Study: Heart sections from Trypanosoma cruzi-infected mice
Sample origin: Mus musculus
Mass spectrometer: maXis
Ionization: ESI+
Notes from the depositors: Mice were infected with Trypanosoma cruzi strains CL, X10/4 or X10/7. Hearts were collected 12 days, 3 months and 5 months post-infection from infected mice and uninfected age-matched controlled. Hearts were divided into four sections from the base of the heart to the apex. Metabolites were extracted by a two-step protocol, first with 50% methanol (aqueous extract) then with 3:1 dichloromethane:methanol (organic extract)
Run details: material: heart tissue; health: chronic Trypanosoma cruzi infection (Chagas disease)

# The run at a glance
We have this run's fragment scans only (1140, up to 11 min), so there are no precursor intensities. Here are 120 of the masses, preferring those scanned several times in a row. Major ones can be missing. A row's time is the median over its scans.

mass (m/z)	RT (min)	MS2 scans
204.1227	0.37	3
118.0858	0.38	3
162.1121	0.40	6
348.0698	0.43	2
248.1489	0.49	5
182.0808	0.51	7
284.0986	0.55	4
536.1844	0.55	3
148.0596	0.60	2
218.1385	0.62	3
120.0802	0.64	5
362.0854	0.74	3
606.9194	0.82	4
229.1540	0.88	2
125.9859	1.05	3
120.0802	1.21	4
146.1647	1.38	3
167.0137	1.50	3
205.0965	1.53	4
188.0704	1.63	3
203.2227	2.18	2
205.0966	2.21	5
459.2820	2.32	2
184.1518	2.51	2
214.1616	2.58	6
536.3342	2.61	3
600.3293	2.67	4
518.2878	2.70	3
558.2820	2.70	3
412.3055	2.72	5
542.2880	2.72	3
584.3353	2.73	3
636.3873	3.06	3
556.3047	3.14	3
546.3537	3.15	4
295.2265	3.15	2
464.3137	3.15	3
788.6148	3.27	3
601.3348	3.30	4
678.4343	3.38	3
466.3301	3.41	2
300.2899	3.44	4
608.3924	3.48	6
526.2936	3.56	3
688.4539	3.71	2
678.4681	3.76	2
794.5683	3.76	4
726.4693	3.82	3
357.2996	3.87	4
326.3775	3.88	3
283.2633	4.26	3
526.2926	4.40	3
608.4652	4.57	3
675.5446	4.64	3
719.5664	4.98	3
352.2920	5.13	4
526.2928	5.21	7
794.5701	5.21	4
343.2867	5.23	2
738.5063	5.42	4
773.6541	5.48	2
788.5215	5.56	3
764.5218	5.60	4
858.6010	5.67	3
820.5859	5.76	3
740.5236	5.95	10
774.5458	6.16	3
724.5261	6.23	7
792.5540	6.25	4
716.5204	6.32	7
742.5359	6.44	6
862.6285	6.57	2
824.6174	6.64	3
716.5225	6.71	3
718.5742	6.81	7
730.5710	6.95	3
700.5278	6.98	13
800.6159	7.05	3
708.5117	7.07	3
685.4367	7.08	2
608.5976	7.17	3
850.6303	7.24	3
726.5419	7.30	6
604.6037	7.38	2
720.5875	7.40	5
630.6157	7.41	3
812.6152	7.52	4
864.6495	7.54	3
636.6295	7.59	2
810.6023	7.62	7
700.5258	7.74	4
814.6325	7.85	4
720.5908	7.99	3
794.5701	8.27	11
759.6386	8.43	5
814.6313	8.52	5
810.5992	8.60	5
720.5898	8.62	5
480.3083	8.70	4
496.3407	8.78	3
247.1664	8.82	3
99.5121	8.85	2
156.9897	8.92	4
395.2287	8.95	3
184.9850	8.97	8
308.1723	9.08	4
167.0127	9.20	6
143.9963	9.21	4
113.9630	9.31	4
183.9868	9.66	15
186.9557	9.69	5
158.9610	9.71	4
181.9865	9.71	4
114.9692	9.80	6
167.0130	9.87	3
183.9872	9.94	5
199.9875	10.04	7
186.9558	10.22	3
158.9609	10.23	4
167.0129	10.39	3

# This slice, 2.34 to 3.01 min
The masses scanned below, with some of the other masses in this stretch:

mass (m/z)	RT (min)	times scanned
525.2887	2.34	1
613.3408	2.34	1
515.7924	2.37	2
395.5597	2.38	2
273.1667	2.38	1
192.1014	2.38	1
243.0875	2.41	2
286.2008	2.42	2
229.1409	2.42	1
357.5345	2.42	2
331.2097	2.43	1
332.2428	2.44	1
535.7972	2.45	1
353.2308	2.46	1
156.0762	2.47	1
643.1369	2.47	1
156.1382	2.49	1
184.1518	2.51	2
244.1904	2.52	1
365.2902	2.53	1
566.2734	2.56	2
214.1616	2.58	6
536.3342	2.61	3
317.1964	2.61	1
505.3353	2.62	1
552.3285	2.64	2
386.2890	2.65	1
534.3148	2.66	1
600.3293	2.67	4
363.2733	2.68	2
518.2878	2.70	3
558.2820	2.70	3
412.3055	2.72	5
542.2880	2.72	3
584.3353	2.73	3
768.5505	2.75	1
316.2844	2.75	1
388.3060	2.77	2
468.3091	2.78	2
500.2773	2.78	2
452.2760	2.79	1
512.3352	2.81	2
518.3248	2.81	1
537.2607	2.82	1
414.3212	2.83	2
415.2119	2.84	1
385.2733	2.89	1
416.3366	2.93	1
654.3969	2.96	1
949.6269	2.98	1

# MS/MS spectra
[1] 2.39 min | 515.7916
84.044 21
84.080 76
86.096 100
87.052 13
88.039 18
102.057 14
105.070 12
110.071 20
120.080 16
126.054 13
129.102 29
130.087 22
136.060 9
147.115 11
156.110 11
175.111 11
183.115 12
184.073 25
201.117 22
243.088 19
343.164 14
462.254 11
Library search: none. Formula: undetermined. Low-mass fragments fit 130.087 C6H12NO2+, 129.102 C6H13N2O+, 120.080 C8H10N+, 105.070 C8H9+, 88.039 C3H6NO2+, 86.096 C5H12N+, 84.080 C5H10N+, 84.044 C4H6NO+. Commonly read as 120.080 (phenylalanine immonium), 84.080 (lysine or pipecolate immonium), 84.044 (glutamate or glutamine fragment), though other structures fit.

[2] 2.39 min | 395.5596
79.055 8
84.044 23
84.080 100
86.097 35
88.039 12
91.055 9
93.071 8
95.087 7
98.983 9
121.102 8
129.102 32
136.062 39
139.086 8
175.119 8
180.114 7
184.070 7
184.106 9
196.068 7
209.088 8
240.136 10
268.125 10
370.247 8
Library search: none. Formula: undetermined. Low-mass fragments fit 121.102 C9H13+, 88.039 C3H6NO2+, 86.097 C5H12N+, 84.080 C5H10N+, 84.044 C4H6NO+, 79.055 C6H7+. Commonly read as 86.097 (leucine or isoleucine immonium), 84.080 (lysine or pipecolate immonium), 84.044 (glutamate or glutamine fragment), though other structures fit.

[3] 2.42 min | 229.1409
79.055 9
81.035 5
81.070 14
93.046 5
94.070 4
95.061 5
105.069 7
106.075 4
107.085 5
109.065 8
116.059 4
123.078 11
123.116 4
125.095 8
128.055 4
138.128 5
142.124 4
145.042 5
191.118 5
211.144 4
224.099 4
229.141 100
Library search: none. Formula: undetermined. Low-mass fragments fit 138.128 C9H16N+, 95.061 C5H7N2+.

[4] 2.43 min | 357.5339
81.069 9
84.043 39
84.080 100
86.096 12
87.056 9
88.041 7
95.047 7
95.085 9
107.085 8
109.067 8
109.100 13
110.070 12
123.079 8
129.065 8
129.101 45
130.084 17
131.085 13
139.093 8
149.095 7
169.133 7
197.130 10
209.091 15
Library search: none. Formula: undetermined. Low-mass fragments fit 131.085 C10H11+, 107.085 C8H11+, 95.085 C7H11+, 87.056 C3H7N2O+, 86.096 C5H12N+, 84.080 C5H10N+. Commonly read as 84.080 (lysine or pipecolate immonium), though other structures fit.

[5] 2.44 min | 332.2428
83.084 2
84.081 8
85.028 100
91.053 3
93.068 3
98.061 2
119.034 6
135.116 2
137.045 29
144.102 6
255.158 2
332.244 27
acylcarnitine; CAR 10:0;O; C17H33NO5; [M+H]+.
Peak formulas, by exact mass: 84.081 C5H10N+; 85.028 C4H5O2+; 119.034 C4H7O4+; 144.102 C7H14NO2+; 332.244 C17H34NO5+ (precursor)

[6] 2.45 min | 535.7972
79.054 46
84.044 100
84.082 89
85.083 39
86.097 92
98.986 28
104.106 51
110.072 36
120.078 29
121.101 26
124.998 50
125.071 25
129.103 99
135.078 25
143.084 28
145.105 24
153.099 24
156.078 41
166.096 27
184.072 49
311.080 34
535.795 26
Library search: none. Formula: undetermined. Low-mass fragments fit 129.103 C6H13N2O+, 125.071 C6H9N2O+, 121.101 C9H13+, 104.106 C5H14NO+, 86.097 C5H12N+, 84.044 C4H6NO+, 79.054 C6H7+. Commonly read as 104.106 (choline), 84.044 (glutamate or glutamine fragment), though other structures fit.

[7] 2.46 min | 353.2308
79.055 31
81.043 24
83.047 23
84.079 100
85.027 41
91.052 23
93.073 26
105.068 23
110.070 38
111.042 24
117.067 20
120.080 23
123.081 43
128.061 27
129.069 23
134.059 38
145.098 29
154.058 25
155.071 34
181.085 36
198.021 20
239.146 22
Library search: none. Formula: undetermined. Low-mass fragments fit 123.081 C8H11O+, 84.079 C5H10N+, 79.055 C6H7+. Commonly read as 84.079 (lysine or pipecolate immonium), though other structures fit.

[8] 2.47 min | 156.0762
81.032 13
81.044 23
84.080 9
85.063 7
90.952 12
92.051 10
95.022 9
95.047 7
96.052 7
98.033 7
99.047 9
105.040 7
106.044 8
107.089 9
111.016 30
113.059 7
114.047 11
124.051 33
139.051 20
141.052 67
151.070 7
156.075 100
Likely formula C6H9N3O2 ([M+H]+, ion C6H10N3O2+).
Peak formulas, by exact mass: 81.032 C5H5O+ (CH5N3O lost); 81.044 C4H5N2+ (C2H5NO2 lost); 84.080 C5H10N+ (CN2O2 lost); 95.022 C4H3N2O+ (C2H7NO lost); 98.033 C3H4N3O+ (C3H6O lost); 124.051 C5H6N3O+ (CH4O lost); 156.075 C6H10N3O2+ (precursor)

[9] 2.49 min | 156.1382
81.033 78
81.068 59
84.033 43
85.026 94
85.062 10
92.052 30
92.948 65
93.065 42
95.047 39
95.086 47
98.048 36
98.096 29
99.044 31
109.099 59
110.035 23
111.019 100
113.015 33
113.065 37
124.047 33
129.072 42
Tentative composition C9H18NO+. Much of the strong signal is not assigned to this ion.

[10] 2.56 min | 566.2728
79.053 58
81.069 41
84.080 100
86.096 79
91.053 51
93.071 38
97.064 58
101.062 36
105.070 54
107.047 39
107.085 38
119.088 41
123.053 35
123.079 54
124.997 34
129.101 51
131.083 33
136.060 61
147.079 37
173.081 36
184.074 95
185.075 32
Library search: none. Formula: undetermined. Low-mass fragments fit 107.085 C8H11+, 105.070 C8H9+, 86.096 C5H12N+, 84.080 C5H10N+. Commonly read as 84.080 (lysine or pipecolate immonium), though other structures fit.

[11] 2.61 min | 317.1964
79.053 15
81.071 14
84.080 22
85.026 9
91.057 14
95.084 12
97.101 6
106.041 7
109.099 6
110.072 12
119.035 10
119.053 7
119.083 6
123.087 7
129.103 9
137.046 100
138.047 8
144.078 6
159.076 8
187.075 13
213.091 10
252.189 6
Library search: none. Formula: undetermined. Low-mass fragments fit 97.101 C7H13+, 84.080 C5H10N+, 81.071 C6H9+. Commonly read as 84.080 (lysine or pipecolate immonium), though other structures fit.

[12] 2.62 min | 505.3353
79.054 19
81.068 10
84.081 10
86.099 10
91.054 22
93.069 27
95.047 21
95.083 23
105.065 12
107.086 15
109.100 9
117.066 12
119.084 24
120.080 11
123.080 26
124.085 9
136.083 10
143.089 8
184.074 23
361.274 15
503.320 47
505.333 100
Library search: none. Formula: undetermined. Low-mass fragments fit 120.080 C8H10N+, 107.086 C8H11+, 105.065 C3H9N2O2+, 91.054 C7H7+, 84.081 C5H10N+. Commonly read as 120.080 (phenylalanine immonium), 91.054 (benzyl or tropylium), 84.081 (lysine or pipecolate immonium), though other structures fit.

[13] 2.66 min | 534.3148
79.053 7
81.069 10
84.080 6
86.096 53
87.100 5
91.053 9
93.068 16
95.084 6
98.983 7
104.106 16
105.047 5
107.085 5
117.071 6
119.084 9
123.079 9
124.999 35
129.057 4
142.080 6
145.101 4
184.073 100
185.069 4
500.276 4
A weak lead: PC 18:2, C26H48NO8P, [M+H]+.
Peak formulas, by exact mass: 79.053 C6H7+; 81.069 C6H9+; 84.080 C5H10N+; 86.096 C5H12N+; 91.053 C7H7+; 93.068 C7H9+; 95.084 C7H11+; 98.983 H4O4P+; 104.106 C5H14NO+; 107.085 C8H11+; 119.084 C9H11+; 123.079 C8H11O+; 145.101 C11H13+; 500.276 C25H43NO7P+

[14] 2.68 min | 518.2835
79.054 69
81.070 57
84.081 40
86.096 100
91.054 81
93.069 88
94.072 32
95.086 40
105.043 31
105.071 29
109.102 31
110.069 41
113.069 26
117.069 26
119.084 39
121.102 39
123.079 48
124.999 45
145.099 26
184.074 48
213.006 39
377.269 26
Tentative composition C25H45NO8P+. Another ion of the same compound would help confirm this.
Peak formulas, by exact mass: 79.054 C6H7+; 81.070 C6H9+; 84.081 C5H10N+; 86.096 C5H12N+; 91.054 C7H7+; 93.069 C7H9+; 95.086 C7H11+; 117.069 C9H9+; 119.084 C9H11+; 121.102 C9H13+; 123.079 C8H11O+; 377.269 C23H37O4+

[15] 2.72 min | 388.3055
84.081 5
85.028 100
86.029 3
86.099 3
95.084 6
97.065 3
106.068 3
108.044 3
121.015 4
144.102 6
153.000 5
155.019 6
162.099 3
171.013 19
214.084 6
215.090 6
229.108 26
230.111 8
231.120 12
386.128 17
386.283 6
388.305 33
Level 3: CAR 14:0;O | C21H41NO5 | [M+H]+.
Peak formulas, by exact mass: 84.081 C5H10N+; 85.028 C4H5O2+; 95.084 C7H11+; 144.102 C7H14NO2+; 231.120 C11H19O5+; 388.305 C21H42NO5+ (precursor)

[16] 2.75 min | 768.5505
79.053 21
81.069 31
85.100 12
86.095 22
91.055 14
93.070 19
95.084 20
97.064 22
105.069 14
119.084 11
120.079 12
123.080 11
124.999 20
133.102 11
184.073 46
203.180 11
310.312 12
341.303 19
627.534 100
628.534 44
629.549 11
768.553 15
Ion formula C43H79NO8P+; adduct and structure open. Likely class: Glycerophospholipids.
Peak formulas, by exact mass: 79.053 C6H7+; 81.069 C6H9+; 85.100 C6H13+; 86.095 C5H12N+; 91.055 C7H7+; 93.070 C7H9+; 95.084 C7H11+; 97.064 C6H9O+; 105.069 C8H9+; 119.084 C9H11+; 120.079 C8H10N+; 123.080 C8H11O+; 341.303 C21H41O3+; 627.534 C41H71O4+; 629.549 C41H73O4+; 768.553 C43H79NO8P+ (precursor)

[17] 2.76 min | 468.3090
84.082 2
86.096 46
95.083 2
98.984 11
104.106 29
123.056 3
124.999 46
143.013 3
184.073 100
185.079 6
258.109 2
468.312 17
lysophosphatidylcholine; LPC 14:0; C22H46NO7P; [M+H]+. The spectrum gives chain length, not branching or attachment site.
Peak formulas, by exact mass: 86.096 C5H12N+; 98.984 H4O4P+; 104.106 C5H14NO+

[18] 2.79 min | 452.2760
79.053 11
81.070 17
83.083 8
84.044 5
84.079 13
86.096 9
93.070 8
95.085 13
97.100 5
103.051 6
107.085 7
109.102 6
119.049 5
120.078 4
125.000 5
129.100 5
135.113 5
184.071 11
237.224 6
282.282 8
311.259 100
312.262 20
Ion formula C21H43NO7P+; adduct and structure open. Likely class: Glycerophospholipids.
Peak formulas, by exact mass: 79.053 C6H7+; 81.070 C6H9+; 84.044 C4H6NO+; 84.079 C5H10N+; 86.096 C5H12N+; 93.070 C7H9+; 95.085 C7H11+; 97.100 C7H13+; 107.085 C8H11+; 109.102 C8H13+; 119.049 C8H7O+; 311.259 C19H35O3+

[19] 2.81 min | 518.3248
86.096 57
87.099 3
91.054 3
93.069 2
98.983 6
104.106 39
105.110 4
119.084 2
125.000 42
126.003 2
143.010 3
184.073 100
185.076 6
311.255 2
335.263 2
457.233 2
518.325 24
[M+H]+ of LPC 18:3, C26H48NO7P (rule-based lipid annotation). Double-bond position and branching are not determined.
Peak formulas, by exact mass: 86.096 C5H12N+; 98.983 H4O4P+; 104.106 C5H14NO+; 518.325 C26H49NO7P+ (precursor)

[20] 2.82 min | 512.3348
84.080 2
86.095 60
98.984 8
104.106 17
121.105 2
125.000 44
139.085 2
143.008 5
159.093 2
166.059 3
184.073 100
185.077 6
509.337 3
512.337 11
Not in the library, but it fragments like PC 16:0 offset by +2.0157 = +H2. Ion C24H51NO8P+, neutral C24H50NO8P. Probably two more hydrogens (a reduced form); the site is not known. The link is tentative.
Peak formulas, by exact mass: 86.095 C5H12N+; 98.984 H4O4P+; 104.106 C5H14NO+; 143.008 C2H8O5P+; 512.337 C24H51NO8P+ (precursor)

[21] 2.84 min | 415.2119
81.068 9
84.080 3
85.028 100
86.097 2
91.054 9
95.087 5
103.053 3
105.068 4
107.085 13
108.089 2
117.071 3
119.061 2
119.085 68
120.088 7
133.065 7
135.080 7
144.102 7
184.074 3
Likely formula C24H30O6 ([M+H]+, ion C24H31O6+). A better scan would help confirm this.
Peak formulas, by exact mass: 81.068 C6H9+; 85.028 C4H5O2+; 91.054 C7H7+; 105.068 C8H9+; 107.085 C8H11+; 119.085 C9H11+; 133.065 C9H9O+; 135.080 C9H11O+

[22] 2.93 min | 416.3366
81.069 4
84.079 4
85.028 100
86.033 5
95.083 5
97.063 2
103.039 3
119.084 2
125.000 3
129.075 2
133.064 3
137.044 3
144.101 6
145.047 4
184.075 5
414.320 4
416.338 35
Level 3: CAR 16:0;O | C23H45NO5 | [M+H]+.
Peak formulas, by exact mass: 85.028 C4H5O2+; 144.101 C7H14NO2+; 416.338 C23H46NO5+ (precursor)

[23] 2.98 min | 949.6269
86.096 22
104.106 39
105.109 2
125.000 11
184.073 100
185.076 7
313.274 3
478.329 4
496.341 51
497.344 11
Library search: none. Formula: undetermined. Low-mass fragments fit 104.106 C5H14NO+, 86.096 C5H12N+. Commonly read as 104.106 (choline), though other structures fit.

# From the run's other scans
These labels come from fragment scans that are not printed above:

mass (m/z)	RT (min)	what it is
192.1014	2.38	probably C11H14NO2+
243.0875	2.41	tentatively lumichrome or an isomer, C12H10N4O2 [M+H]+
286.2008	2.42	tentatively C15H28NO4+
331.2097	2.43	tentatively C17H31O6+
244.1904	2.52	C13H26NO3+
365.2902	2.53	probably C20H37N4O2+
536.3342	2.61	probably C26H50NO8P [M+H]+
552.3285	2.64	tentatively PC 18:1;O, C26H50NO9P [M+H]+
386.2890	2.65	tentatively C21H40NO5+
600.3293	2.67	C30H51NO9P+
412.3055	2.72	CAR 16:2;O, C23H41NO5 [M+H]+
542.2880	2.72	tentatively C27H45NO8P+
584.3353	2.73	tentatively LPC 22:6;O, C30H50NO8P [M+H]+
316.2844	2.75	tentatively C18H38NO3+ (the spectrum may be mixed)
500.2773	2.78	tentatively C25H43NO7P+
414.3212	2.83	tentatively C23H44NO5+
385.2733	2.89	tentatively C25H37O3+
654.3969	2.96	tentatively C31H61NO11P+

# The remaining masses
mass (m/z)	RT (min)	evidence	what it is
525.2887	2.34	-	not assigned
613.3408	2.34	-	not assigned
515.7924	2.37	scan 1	not assigned
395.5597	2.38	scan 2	not assigned
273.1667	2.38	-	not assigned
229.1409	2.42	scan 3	not assigned
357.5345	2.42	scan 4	not assigned
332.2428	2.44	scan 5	CAR 10:0;O, C17H33NO5 [M+H]+
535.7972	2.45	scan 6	not assigned
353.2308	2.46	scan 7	not assigned
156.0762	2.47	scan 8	probably C6H9N3O2 [M+H]+
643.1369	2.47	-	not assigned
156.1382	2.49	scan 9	tentatively C9H18NO+ (the spectrum may be mixed)
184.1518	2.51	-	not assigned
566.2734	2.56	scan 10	not assigned
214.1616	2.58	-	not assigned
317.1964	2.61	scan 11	not assigned
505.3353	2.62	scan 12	not assigned
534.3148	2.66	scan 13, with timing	tentatively PC 18:2, C26H48NO8P [M+H]+, though it may just be [M+H-H2O]+ of the molecule that gives 552.3285 (tentatively PC 18:1;O)
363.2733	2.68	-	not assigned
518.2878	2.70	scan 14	tentatively C25H45NO8P+
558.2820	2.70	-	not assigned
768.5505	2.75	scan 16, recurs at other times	C43H79NO8P+ (perhaps background, or a peak's tail)
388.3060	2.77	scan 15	CAR 14:0;O, C21H41NO5 [M+H]+
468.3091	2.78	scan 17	LPC 14:0, C22H46NO7P [M+H]+
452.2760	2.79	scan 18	C21H43NO7P+
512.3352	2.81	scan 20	C24H51NO8P+
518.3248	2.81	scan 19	LPC 18:3, C26H48NO7P [M+H]+
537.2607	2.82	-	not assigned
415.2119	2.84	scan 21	probably C24H30O6 [M+H]+
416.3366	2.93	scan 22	CAR 16:0;O, C23H45NO5 [M+H]+
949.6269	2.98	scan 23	not assigned